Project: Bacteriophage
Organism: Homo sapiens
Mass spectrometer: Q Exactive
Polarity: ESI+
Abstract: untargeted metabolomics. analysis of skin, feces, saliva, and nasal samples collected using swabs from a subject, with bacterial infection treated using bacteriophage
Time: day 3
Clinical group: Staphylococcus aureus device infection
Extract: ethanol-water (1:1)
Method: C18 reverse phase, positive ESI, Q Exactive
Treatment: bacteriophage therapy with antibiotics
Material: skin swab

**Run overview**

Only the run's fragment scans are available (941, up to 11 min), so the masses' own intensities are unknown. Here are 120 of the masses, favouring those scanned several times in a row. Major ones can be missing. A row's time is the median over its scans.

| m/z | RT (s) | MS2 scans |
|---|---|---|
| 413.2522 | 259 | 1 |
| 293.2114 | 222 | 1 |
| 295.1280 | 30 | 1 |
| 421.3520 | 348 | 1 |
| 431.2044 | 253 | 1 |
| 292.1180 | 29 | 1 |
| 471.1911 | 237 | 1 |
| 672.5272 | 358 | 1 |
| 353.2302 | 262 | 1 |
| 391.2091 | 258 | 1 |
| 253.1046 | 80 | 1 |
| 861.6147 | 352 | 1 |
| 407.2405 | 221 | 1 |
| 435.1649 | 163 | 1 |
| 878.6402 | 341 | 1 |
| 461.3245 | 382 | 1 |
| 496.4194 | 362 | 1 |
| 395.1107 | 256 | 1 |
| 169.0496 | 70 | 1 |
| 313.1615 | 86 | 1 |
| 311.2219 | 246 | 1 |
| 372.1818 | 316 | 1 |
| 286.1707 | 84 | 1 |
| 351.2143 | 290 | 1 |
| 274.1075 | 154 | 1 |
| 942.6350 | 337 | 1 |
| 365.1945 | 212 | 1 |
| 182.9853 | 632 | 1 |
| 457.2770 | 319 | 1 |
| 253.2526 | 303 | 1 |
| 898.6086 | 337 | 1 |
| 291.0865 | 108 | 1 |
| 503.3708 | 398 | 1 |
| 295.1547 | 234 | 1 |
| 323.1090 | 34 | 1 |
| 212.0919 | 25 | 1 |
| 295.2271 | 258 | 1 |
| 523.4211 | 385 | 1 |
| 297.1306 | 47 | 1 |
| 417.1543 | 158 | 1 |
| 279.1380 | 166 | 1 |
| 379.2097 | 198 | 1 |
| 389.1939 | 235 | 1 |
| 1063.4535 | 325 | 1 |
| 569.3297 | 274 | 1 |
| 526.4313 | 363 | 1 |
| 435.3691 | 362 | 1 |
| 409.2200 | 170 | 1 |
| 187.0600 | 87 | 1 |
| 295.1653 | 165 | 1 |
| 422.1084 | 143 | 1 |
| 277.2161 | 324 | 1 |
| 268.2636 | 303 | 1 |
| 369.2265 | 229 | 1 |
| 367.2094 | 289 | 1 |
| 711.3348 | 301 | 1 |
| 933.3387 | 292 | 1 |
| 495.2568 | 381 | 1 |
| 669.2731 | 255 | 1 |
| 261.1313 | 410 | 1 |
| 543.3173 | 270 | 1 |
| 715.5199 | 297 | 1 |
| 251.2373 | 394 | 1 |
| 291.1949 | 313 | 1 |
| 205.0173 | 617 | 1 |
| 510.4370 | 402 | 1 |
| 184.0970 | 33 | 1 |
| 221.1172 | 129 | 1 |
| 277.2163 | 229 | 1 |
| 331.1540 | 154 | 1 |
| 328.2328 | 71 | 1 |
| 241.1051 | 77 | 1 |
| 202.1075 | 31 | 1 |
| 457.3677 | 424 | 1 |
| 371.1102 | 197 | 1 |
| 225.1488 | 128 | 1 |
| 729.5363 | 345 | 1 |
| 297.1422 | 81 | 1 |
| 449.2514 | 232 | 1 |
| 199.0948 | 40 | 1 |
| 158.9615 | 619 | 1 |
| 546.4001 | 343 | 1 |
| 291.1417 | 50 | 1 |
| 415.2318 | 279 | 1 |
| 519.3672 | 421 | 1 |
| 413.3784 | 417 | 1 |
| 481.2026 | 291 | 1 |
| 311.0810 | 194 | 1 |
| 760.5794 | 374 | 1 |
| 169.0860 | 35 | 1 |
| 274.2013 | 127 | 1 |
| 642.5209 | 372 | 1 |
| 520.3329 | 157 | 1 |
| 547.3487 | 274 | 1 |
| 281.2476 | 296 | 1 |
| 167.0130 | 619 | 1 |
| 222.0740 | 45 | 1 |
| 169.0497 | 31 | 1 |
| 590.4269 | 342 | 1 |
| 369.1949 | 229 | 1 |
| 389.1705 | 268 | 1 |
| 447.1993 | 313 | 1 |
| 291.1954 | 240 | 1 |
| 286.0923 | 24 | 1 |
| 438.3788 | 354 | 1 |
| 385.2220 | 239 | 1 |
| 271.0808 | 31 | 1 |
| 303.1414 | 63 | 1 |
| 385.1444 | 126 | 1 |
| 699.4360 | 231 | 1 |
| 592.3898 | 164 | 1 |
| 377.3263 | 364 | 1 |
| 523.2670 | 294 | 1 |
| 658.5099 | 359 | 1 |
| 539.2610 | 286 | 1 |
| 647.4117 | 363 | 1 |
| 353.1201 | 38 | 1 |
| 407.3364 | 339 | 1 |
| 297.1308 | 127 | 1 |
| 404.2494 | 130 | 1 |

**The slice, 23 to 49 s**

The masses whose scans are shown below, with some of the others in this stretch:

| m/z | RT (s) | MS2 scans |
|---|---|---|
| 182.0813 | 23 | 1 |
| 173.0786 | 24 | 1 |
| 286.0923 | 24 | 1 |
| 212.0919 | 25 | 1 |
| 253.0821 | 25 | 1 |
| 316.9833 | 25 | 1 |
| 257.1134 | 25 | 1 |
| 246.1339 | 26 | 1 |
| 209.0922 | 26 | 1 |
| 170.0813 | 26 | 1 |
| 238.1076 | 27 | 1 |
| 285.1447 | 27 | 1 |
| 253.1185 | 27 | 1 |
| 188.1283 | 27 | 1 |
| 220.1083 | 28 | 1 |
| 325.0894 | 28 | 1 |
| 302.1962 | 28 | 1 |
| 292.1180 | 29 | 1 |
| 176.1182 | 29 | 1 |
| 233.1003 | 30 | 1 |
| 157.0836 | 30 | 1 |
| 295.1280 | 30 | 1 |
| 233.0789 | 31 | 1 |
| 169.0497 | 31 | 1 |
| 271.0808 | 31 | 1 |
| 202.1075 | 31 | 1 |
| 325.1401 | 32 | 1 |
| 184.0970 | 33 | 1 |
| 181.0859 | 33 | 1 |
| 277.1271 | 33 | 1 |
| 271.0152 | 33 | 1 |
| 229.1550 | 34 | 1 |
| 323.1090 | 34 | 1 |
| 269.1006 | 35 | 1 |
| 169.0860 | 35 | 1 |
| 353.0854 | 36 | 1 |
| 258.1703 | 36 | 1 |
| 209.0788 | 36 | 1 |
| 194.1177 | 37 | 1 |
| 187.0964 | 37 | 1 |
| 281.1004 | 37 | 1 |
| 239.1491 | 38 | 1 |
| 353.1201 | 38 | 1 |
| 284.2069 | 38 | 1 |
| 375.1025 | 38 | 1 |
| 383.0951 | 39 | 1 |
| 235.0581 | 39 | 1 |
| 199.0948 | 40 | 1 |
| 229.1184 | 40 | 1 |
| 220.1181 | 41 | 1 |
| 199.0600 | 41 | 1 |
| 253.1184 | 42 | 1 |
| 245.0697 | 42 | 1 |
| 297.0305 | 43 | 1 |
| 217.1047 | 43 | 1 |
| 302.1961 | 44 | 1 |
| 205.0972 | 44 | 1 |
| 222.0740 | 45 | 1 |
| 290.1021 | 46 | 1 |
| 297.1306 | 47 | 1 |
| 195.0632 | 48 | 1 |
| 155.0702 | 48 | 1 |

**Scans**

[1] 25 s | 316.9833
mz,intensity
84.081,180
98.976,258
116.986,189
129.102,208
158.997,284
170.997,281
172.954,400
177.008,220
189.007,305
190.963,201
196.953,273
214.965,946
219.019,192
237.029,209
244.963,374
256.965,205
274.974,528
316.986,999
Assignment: Reads as inorganic or metal-containing ion. Confidence 0.80.

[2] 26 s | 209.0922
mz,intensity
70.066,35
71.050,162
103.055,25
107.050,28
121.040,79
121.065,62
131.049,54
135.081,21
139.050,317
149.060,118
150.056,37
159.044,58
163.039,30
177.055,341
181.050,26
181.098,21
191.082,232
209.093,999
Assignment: Likely formula C10H12N2O3 ([M+H]+, ion C10H13N2O3+). Confidence 0.94.
Candidates for C10H12N2O3 [M+H]+, with the chance of each: 2-(butanoylamino)pyridine-3-carboxylic acid, CCCC(=O)Nc1ncccc1C(=O)O (45%); 2-(2-methylpropanoylamino)pyridine-3-carboxylic acid, CC(C)C(=O)Nc1ncccc1C(=O)O (17%); other (38%)
Assigned peaks: m/z 70.066 C4H8N+; m/z 71.050 C4H7O+; m/z 103.055 C8H7+; m/z 107.050 C7H7O+; m/z 121.040 C6H5N2O+ (loss of C4H8O2); m/z 121.065 C8H9O+ (loss of C2H4N2O2); m/z 131.049 C9H7O+ (loss of CH6N2O2); m/z 135.081 C9H11O+ (loss of CH2N2O2); m/z 139.050 C6H7N2O2+ (loss of C4H6O); m/z 149.060 C9H9O2+ (loss of CH4N2O); m/z 150.056 C8H8NO2+ (loss of C2H5NO); m/z 163.039 C9H7O3+ (loss of CH6N2); m/z 181.098 C9H13N2O2+ (loss of CO); m/z 191.082 C10H11N2O2+ (loss of H2O); m/z 209.093 C10H13N2O3+ precursor

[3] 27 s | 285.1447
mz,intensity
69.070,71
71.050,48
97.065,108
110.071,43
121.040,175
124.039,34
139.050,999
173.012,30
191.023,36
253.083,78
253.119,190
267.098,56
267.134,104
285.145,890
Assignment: C13H20N2O5, seen as [M+H]+; assigned to Palythene, CC=CNC1=C(OC)C(=NCC(=O)O)CC(O)(CO)C1. Confidence 0.90. Likely class: Carboxylic acids and derivatives. This scan alone may not settle the call.
Candidates for C13H20N2O5 [M+H]+, with the chance of each: Palythene, CC=CNC1=C(OC)C(=NCC(=O)O)CC(O)(CO)C1 (90%); other (10%)
Assigned peaks: m/z 69.070 C5H9+; m/z 71.050 C4H7O+; m/z 97.065 C6H9O+; m/z 121.040 C6H5N2O+; m/z 139.050 C6H7N2O2+; m/z 253.119 C12H17N2O4+ (loss of CH4O); m/z 267.134 C13H19N2O4+ (loss of H2O); m/z 285.145 C13H21N2O5+ precursor

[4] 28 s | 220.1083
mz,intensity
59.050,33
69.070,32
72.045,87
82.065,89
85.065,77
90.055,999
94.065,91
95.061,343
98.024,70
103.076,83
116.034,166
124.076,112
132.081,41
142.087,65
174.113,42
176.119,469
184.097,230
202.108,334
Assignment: Likely formula C11H13N3O2 ([M+H]+, ion C11H14N3O2+). Confidence 0.81.
Assigned peaks: m/z 72.045 C3H6NO+; m/z 82.065 C5H8N+; m/z 85.065 C5H9O+; m/z 90.055 C3H8NO2+; m/z 94.065 C6H8N+; m/z 95.061 C5H7N2+; m/z 98.024 C4H4NO2+; m/z 103.076 C5H11O2+; m/z 124.076 C7H10NO+ (loss of C4H4N2O); m/z 132.081 C9H10N+ (loss of C2H4N2O2); m/z 142.087 C7H12NO2+ (loss of C4H2N2); m/z 176.119 C10H14N3+ (loss of CO2)

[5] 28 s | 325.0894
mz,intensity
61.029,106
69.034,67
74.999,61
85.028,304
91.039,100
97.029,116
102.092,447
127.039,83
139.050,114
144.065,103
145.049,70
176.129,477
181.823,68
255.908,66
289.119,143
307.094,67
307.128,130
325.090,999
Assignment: Best ion formula, uncertain: C13H18NaO8+. This ion alone may not settle the call.

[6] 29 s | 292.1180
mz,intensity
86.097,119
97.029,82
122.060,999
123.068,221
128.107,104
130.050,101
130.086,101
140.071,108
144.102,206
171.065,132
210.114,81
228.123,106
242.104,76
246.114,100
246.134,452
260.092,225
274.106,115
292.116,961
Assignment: Precursor loses CH4O to 260.092, CH2O2 to 246.114. By mass alone: 144.102 C7H14NO2+, 140.071 C7H10NO2+, 130.086 C6H12NO2+, 130.050 C5H8NO3+, 128.107 C7H14NO+, 122.060 C7H8NO+, 97.029 C5H5O2+, 86.097 C5H12N+. Formula: undetermined. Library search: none.

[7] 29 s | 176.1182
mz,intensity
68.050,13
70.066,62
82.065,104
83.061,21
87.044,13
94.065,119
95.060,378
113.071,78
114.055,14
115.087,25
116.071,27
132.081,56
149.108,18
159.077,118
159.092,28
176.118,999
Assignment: Likely formula C10H13N3 ([M+H]+, ion C10H14N3+). Confidence 0.87.
Assigned peaks: m/z 70.066 C4H8N+; m/z 82.065 C5H8N+ (loss of C5H6N2); m/z 83.061 C4H7N2+ (loss of C6H7N); m/z 94.065 C6H8N+ (loss of C4H6N2); m/z 95.060 C5H7N2+ (loss of C5H7N); m/z 132.081 C9H10N+ (loss of CH4N2); m/z 149.108 C9H13N2+ (loss of HCN); m/z 159.092 C10H11N2+ (loss of NH3); m/z 176.118 C10H14N3+ precursor

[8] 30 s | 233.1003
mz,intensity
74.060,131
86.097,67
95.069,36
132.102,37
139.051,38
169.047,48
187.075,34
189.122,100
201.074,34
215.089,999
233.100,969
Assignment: Best ion formula, uncertain: C8H18NaO6+. This scan alone may not settle the call. Confidence 0.81.
Assigned peaks: m/z 215.089 C8H16NaO5+ (loss of H2O); m/z 233.100 C8H18NaO6+ precursor

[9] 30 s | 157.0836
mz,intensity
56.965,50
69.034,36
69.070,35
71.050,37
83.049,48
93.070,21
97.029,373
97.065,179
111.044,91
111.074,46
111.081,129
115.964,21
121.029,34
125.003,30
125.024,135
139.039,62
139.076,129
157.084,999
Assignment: By mass alone: 111.044 C6H7O2+, 97.029 C5H5O2+, 83.049 C5H7O+. Formula: undetermined. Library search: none.

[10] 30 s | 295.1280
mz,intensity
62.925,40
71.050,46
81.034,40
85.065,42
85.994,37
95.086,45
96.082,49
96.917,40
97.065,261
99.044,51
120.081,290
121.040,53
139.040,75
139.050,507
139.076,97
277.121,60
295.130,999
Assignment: Likely formula C14H18N2O5 ([M+H]+, ion C14H19N2O5+). Confidence 0.75.
Assigned peaks: m/z 71.050 C4H7O+; m/z 81.034 C5H5O+; m/z 85.065 C5H9O+; m/z 95.086 C7H11+; m/z 96.082 C6H10N+; m/z 97.065 C6H9O+; m/z 99.044 C5H7O2+; m/z 120.081 C8H10N+; m/z 121.040 C6H5N2O+; m/z 139.050 C6H7N2O2+; m/z 139.076 C8H11O2+; m/z 295.130 C14H19N2O5+ precursor

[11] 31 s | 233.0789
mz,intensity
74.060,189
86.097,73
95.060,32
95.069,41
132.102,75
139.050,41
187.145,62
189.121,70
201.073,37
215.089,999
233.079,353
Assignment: By mass alone: 86.097 C5H12N+, 74.060 C3H8NO+. Formula: undetermined. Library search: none.

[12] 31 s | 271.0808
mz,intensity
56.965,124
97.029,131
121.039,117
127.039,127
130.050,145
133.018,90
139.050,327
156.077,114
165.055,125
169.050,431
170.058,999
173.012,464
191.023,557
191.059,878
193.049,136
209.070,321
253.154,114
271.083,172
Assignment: By mass alone: 169.050 C8H9O4+, 156.077 C6H10N3O2+, 139.050 C6H7N2O2+, 130.050 C5H8NO3+, 127.039 C6H7O3+, 121.039 C6H5N2O+, 97.029 C5H5O2+. Formula: undetermined. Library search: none.

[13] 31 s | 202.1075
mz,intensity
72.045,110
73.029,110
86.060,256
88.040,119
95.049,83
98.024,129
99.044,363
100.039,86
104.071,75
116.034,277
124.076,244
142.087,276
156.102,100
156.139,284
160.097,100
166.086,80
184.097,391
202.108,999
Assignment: Tentatively pantothenic acid, CC(C)(CO)C(O)C(=O)NCCC(=O)O (C9H17NO5, [M+H-H2O]+). Confidence 0.54.
Candidates, with the chance of each: pantothenic acid, CC(C)(CO)C(O)C(=O)NCCC(=O)O as [M+H-H2O]+ (54%); 4-(4-oxopentanoylamino)butanoic acid, CC(=O)CCC(=O)NCCCC(=O)O as [M+H]+ (34%); other (12%)
Assigned peaks: m/z 72.045 C3H6NO+; m/z 73.029 C3H5O2+; m/z 86.060 C4H8NO+; m/z 88.040 C3H6NO2+; m/z 95.049 C6H7O+; m/z 98.024 C4H4NO2+; m/z 99.044 C5H7O2+; m/z 100.039 C4H6NO2+; m/z 104.071 C4H10NO2+ (loss of C5H6O2); m/z 116.034 C4H6NO3+ (loss of C5H10O); m/z 124.076 C7H10NO+ (loss of C2H6O3); m/z 142.087 C7H12NO2+ (loss of C2H4O2); m/z 156.102 C8H14NO2+ (loss of CH2O2); m/z 160.097 C7H14NO3+ (loss of C2H2O); m/z 166.086 C9H12NO2+ (loss of 2 H2O); m/z 184.097 C9H14NO3+ (loss of H2O); m/z 202.108 C9H16NO4+ precursor

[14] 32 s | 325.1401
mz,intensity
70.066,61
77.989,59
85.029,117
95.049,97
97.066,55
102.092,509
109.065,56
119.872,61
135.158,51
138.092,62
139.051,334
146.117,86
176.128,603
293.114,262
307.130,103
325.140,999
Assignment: Best ion formula, uncertain: C15H21N2O6+. Confidence 0.87.
Candidates for C15H20N2O6 [M+H]+, with the chance of each: COC(=O)CC1CCC(NC(=O)c2ncccc2O)C(CO)O1 (in silico) (12%); other (88%)
Assigned peaks: m/z 70.066 C4H8N+; m/z 85.029 C4H5O2+; m/z 95.049 C6H7O+; m/z 102.092 C5H12NO+; m/z 109.065 C7H9O+; m/z 138.092 C8H12NO+; m/z 139.051 C6H7N2O2+; m/z 146.117 C7H16NO2+; m/z 293.114 C14H17N2O5+ (loss of CH4O); m/z 307.130 C15H19N2O5+ (loss of H2O); m/z 325.140 C15H21N2O6+ precursor

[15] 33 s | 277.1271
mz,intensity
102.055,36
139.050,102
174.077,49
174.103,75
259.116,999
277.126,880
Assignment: Precursor loses H2O to 259.116. By mass alone: 139.050 C6H7N2O2+. Formula: undetermined. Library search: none.

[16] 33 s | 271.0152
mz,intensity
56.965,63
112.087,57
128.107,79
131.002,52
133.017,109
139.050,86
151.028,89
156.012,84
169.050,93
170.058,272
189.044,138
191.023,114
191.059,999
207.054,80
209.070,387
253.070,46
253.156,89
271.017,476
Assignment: Precursor loses SO3 to 191.059. By mass alone: 139.050 C6H7N2O2+. Formula: undetermined. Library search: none.

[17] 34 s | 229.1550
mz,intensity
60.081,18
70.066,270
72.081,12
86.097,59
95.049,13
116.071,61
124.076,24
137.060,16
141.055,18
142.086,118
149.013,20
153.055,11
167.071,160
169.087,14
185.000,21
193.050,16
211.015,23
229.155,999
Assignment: Likely formula C11H20N2O3 ([M+H]+, ion C11H21N2O3+). Confidence 0.86. Likely class: Carboxylic acids and derivatives. This scan alone may not settle the call.
Candidates for C11H20N2O3 [M+H]+, with the chance of each: Pro-ile, CCC(C)C(NC(=O)C1CCCN1)C(=O)O (4%); Leucylproline, CC(C)CC(N)C(=O)N1CCCC1C(=O)O (3%); H-Ile-Pro-OH, CCC(C)C(N)C(=O)N1CCCC1C(=O)O (3%); other (90%)
Assigned peaks: m/z 60.081 C3H10N+; m/z 70.066 C4H8N+; m/z 72.081 C4H10N+; m/z 86.097 C5H12N+; m/z 95.049 C6H7O+; m/z 116.071 C5H10NO2+; m/z 124.076 C7H10NO+; m/z 137.060 C8H9O2+; m/z 141.055 C7H9O3+ (loss of C4H12N2); m/z 142.086 C7H12NO2+ (loss of C4H9NO); m/z 169.087 C9H13O3+ (loss of C2H8N2); m/z 229.155 C11H21N2O3+ precursor

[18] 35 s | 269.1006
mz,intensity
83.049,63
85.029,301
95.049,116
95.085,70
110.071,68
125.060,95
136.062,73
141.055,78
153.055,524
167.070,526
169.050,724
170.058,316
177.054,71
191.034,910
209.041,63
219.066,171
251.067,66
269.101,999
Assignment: By mass alone: 169.050 C8H9O4+, 167.070 C9H11O3+, 153.055 C8H9O3+, 141.055 C7H9O3+, 136.062 C5H6N5+, 125.060 C7H9O2+, 110.071 C5H8N3+, 95.085 C7H11+, 95.049 C6H7O+, 85.029 C4H5O2+, 83.049 C5H7O+. Formula: undetermined. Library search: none.

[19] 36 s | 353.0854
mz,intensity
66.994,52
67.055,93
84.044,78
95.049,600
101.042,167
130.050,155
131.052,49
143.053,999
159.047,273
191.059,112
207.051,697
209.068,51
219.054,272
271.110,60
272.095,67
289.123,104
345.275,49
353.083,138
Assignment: Best ion formula, uncertain: C15H14N4NaO5+. This ion alone may not settle the call.

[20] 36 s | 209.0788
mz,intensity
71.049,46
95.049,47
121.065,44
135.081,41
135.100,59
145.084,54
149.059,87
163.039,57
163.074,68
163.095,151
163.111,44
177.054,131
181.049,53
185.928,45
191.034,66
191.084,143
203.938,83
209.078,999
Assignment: Precursor loses CH2O2 to 163.074. By mass alone: 121.065 C8H9O+, 95.049 C6H7O+, 71.049 C4H7O+. Formula: undetermined. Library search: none.

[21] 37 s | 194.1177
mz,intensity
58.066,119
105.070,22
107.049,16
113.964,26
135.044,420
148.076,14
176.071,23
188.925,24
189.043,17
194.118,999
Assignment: Tentatively (4-carboxyphenyl)methyl-trimethylazanium, C[N+](C)(C)Cc1ccc(C(=O)O)cc1 or a related isomer (C11H16NO2, [M]+). Confidence 0.52.
Candidates for C11H16NO2 [M]+, with the chance of each: (4-carboxyphenyl)methyl-trimethylazanium, C[N+](C)(C)Cc1ccc(C(=O)O)cc1 (50%); (3-carboxyphenyl)methyl-trimethylazanium, C[N+](C)(C)Cc1cccc(C(=O)O)c1 (6%); other (44%)
Assigned peaks: m/z 58.066 C3H8N+; m/z 105.070 C8H9+ (loss of C3H7NO2); m/z 135.044 C8H7O2+ (loss of C3H9N); m/z 194.118 C11H16NO2+ precursor

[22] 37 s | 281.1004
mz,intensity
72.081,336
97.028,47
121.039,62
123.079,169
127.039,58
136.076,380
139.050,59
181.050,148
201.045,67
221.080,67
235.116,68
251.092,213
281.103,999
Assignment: Precursor loses C2H4O2 to 221.080. By mass alone: 136.076 C8H10NO+, 121.039 C6H5N2O+, 97.028 C5H5O2+, 72.081 C4H10N+. Often a marker: 136.076 (tyrosine immonium); isomers are possible. Formula: undetermined. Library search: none.

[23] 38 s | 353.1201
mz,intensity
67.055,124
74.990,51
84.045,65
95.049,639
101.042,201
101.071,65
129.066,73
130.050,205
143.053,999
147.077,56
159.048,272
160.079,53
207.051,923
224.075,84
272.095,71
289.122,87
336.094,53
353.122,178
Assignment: Likely formula C13H24N2O5S2 ([M+H]+, ion C13H25N2O5S2+). Confidence 0.73. Likely class: Carboxylic acids and derivatives.
Assigned peaks: m/z 67.055 C5H7+; m/z 74.990 C2H3OS+; m/z 84.045 C4H6NO+; m/z 95.049 C6H7O+; m/z 101.042 C5H9S+; m/z 101.071 C4H9N2O+; m/z 129.066 C5H9N2O2+; m/z 130.050 C5H8NO3+; m/z 143.053 C7H11OS+; m/z 147.077 C5H11N2O3+; m/z 159.048 C7H11O2S+; m/z 160.079 C7H14NOS+; m/z 207.051 C8H15O2S2+; m/z 272.095 C12H18NO4S+; m/z 289.122 C12H21N2O4S+ (loss of CH4OS); m/z 336.094 C13H22NO5S2+ (loss of NH3); m/z 353.122 C13H25N2O5S2+ precursor

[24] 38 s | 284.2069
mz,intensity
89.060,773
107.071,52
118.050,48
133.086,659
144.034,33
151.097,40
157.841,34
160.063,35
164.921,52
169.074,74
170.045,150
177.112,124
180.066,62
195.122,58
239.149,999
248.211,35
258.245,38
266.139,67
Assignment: Tentatively 3,6,9,12,15-Pentaoxaheptadecan-1-ol, CCOCCOCCOCCOCCOCCO (C12H26O6, [M+NH4]+). Confidence 0.53. Likely class: Organooxygen compounds.
Candidates for C12H26O6 [M+NH4]+, with the chance of each: 3,6,9,12,15-Pentaoxaheptadecan-1-ol, CCOCCOCCOCCOCCOCCO (53%); other (47%)
Assigned peaks: m/z 89.060 C4H9O2+; m/z 107.071 C4H11O3+; m/z 133.086 C6H13O3+; m/z 195.122 C8H19O5+ (loss of C4H11NO); m/z 239.149 C10H23O6+ (loss of C2H7N)

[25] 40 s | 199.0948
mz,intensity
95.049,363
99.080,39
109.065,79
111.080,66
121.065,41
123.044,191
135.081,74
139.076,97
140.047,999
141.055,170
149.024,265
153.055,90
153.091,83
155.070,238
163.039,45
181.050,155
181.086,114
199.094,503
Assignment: Best ion formula, uncertain: C8H16NaO4+. This ion alone may not settle the call.

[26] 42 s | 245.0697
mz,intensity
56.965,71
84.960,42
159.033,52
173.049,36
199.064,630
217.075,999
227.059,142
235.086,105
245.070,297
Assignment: Reads as metal adduct ion. Confidence 0.85.

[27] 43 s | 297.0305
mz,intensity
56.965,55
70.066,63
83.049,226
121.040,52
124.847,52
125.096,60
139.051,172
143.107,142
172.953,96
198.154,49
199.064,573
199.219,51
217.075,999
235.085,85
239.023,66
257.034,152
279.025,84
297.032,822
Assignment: By mass alone: 139.051 C6H7N2O2+, 83.049 C5H7O+, 70.066 C4H8N+. Formula: undetermined. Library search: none.

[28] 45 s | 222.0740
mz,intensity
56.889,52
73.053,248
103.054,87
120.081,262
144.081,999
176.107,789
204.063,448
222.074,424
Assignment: Precursor loses H2O to 204.063. By mass alone: 120.081 C8H10N+, 103.054 C8H7+. Often a marker: 120.081 (phenylalanine immonium); isomers are possible. Formula: undetermined. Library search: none.

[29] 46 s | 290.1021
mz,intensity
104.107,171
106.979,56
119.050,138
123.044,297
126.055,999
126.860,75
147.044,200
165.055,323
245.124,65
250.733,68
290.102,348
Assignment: Likely formula C15H15NO5 ([M+H]+, ion C15H16NO5+). Confidence 0.87.
Assigned peaks: m/z 119.050 C8H7O+; m/z 123.044 C7H7O2+; m/z 126.055 C6H8NO2+; m/z 147.044 C9H7O2+; m/z 165.055 C9H9O3+; m/z 290.102 C15H16NO5+ precursor

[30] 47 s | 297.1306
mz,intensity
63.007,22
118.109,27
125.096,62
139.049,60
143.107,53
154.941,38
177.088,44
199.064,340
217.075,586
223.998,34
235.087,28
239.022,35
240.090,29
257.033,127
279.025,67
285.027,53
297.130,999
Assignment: By mass alone: 143.107 C8H15O2+, 125.096 C8H13O+. Formula: undetermined. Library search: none.

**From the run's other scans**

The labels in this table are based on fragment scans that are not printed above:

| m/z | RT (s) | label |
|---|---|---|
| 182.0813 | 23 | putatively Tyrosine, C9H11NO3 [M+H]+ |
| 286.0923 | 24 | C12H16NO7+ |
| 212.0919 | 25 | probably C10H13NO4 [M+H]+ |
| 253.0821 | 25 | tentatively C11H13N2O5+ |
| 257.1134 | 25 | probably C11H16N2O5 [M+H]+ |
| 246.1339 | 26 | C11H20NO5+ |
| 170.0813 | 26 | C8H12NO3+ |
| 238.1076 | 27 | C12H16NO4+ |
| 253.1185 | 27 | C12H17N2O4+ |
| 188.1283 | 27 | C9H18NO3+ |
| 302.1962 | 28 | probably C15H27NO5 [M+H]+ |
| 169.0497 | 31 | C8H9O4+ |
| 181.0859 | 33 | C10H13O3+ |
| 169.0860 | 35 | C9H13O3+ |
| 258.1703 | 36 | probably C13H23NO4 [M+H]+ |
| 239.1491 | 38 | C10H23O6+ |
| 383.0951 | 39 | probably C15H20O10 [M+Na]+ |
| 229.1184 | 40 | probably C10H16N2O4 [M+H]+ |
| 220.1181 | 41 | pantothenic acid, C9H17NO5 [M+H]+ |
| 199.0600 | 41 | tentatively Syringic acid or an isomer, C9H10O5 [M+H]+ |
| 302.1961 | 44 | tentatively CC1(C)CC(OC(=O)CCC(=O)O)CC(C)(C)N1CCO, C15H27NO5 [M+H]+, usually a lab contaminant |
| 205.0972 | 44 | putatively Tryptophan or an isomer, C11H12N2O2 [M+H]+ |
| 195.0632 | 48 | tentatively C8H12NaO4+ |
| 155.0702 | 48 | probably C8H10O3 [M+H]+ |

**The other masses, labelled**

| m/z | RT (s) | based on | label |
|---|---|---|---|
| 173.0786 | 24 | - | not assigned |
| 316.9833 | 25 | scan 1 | probably an inorganic or metal-containing ion |
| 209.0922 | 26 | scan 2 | probably C10H12N2O3 [M+H]+ |
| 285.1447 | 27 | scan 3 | likely Palythene, C13H20N2O5 [M+H]+ |
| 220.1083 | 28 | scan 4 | probably C11H13N3O2 [M+H]+ |
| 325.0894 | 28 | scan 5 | tentatively C13H18NaO8+ |
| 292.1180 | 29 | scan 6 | not assigned |
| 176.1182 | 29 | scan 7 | probably C10H13N3 [M+H]+ |
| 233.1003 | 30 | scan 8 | tentatively C8H18NaO6+ |
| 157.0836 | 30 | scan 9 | not assigned |
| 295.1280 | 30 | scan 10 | probably C14H18N2O5 [M+H]+ |
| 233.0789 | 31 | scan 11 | not assigned |
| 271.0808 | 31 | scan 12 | not assigned |
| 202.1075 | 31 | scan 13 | tentatively pantothenic acid, C9H17NO5 [M+H-H2O]+ |
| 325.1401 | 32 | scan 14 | tentatively C15H21N2O6+ |
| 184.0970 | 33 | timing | probably [M+H-2H2O]+ of the molecule that gives 202.1075 (tentatively pantothenic acid) |
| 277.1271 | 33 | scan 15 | not assigned |
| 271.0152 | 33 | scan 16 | not assigned |
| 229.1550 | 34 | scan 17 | probably C11H20N2O3 [M+H]+ |
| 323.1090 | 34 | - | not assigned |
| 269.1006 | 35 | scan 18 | not assigned |
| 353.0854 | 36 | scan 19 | tentatively C15H14N4NaO5+ |
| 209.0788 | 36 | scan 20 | not assigned |
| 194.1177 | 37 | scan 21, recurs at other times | tentatively (4-carboxyphenyl)methyl-trimethylazanium or an isomer, C11H16NO2 [M]+, usually a lab contaminant (perhaps background, or a peak's tail) |
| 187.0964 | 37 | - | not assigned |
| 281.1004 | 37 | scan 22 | not assigned |
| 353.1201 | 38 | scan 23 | probably C13H24N2O5S2 [M+H]+ |
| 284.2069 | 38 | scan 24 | tentatively 3,6,9,12,15-Pentaoxaheptadecan-1-ol, C12H26O6 [M+NH4]+, usually a lab contaminant |
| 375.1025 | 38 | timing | probably [M+Na]+ of the molecule that gives 353.1201 (C13H24N2O5S2) |
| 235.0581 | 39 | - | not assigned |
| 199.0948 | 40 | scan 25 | tentatively C8H16NaO4+ |
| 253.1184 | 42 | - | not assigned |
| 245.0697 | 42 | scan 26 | probably a metal adduct ion |
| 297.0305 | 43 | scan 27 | not assigned |
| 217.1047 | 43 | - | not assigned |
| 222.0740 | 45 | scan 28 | not assigned |
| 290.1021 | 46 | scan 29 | probably C15H15NO5 [M+H]+ |
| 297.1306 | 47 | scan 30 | not assigned |

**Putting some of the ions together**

- At 31 s, 2 masses probably come from one molecule, tentatively pantothenic acid (C9H17NO5): 202.1075 [M+H-H2O]+ and 184.0970 [M+H-2H2O]+.
- At 38 s, 2 masses probably come from one molecule, C13H24N2O5S2: 353.1201 [M+H]+ and 375.1025 [M+Na]+.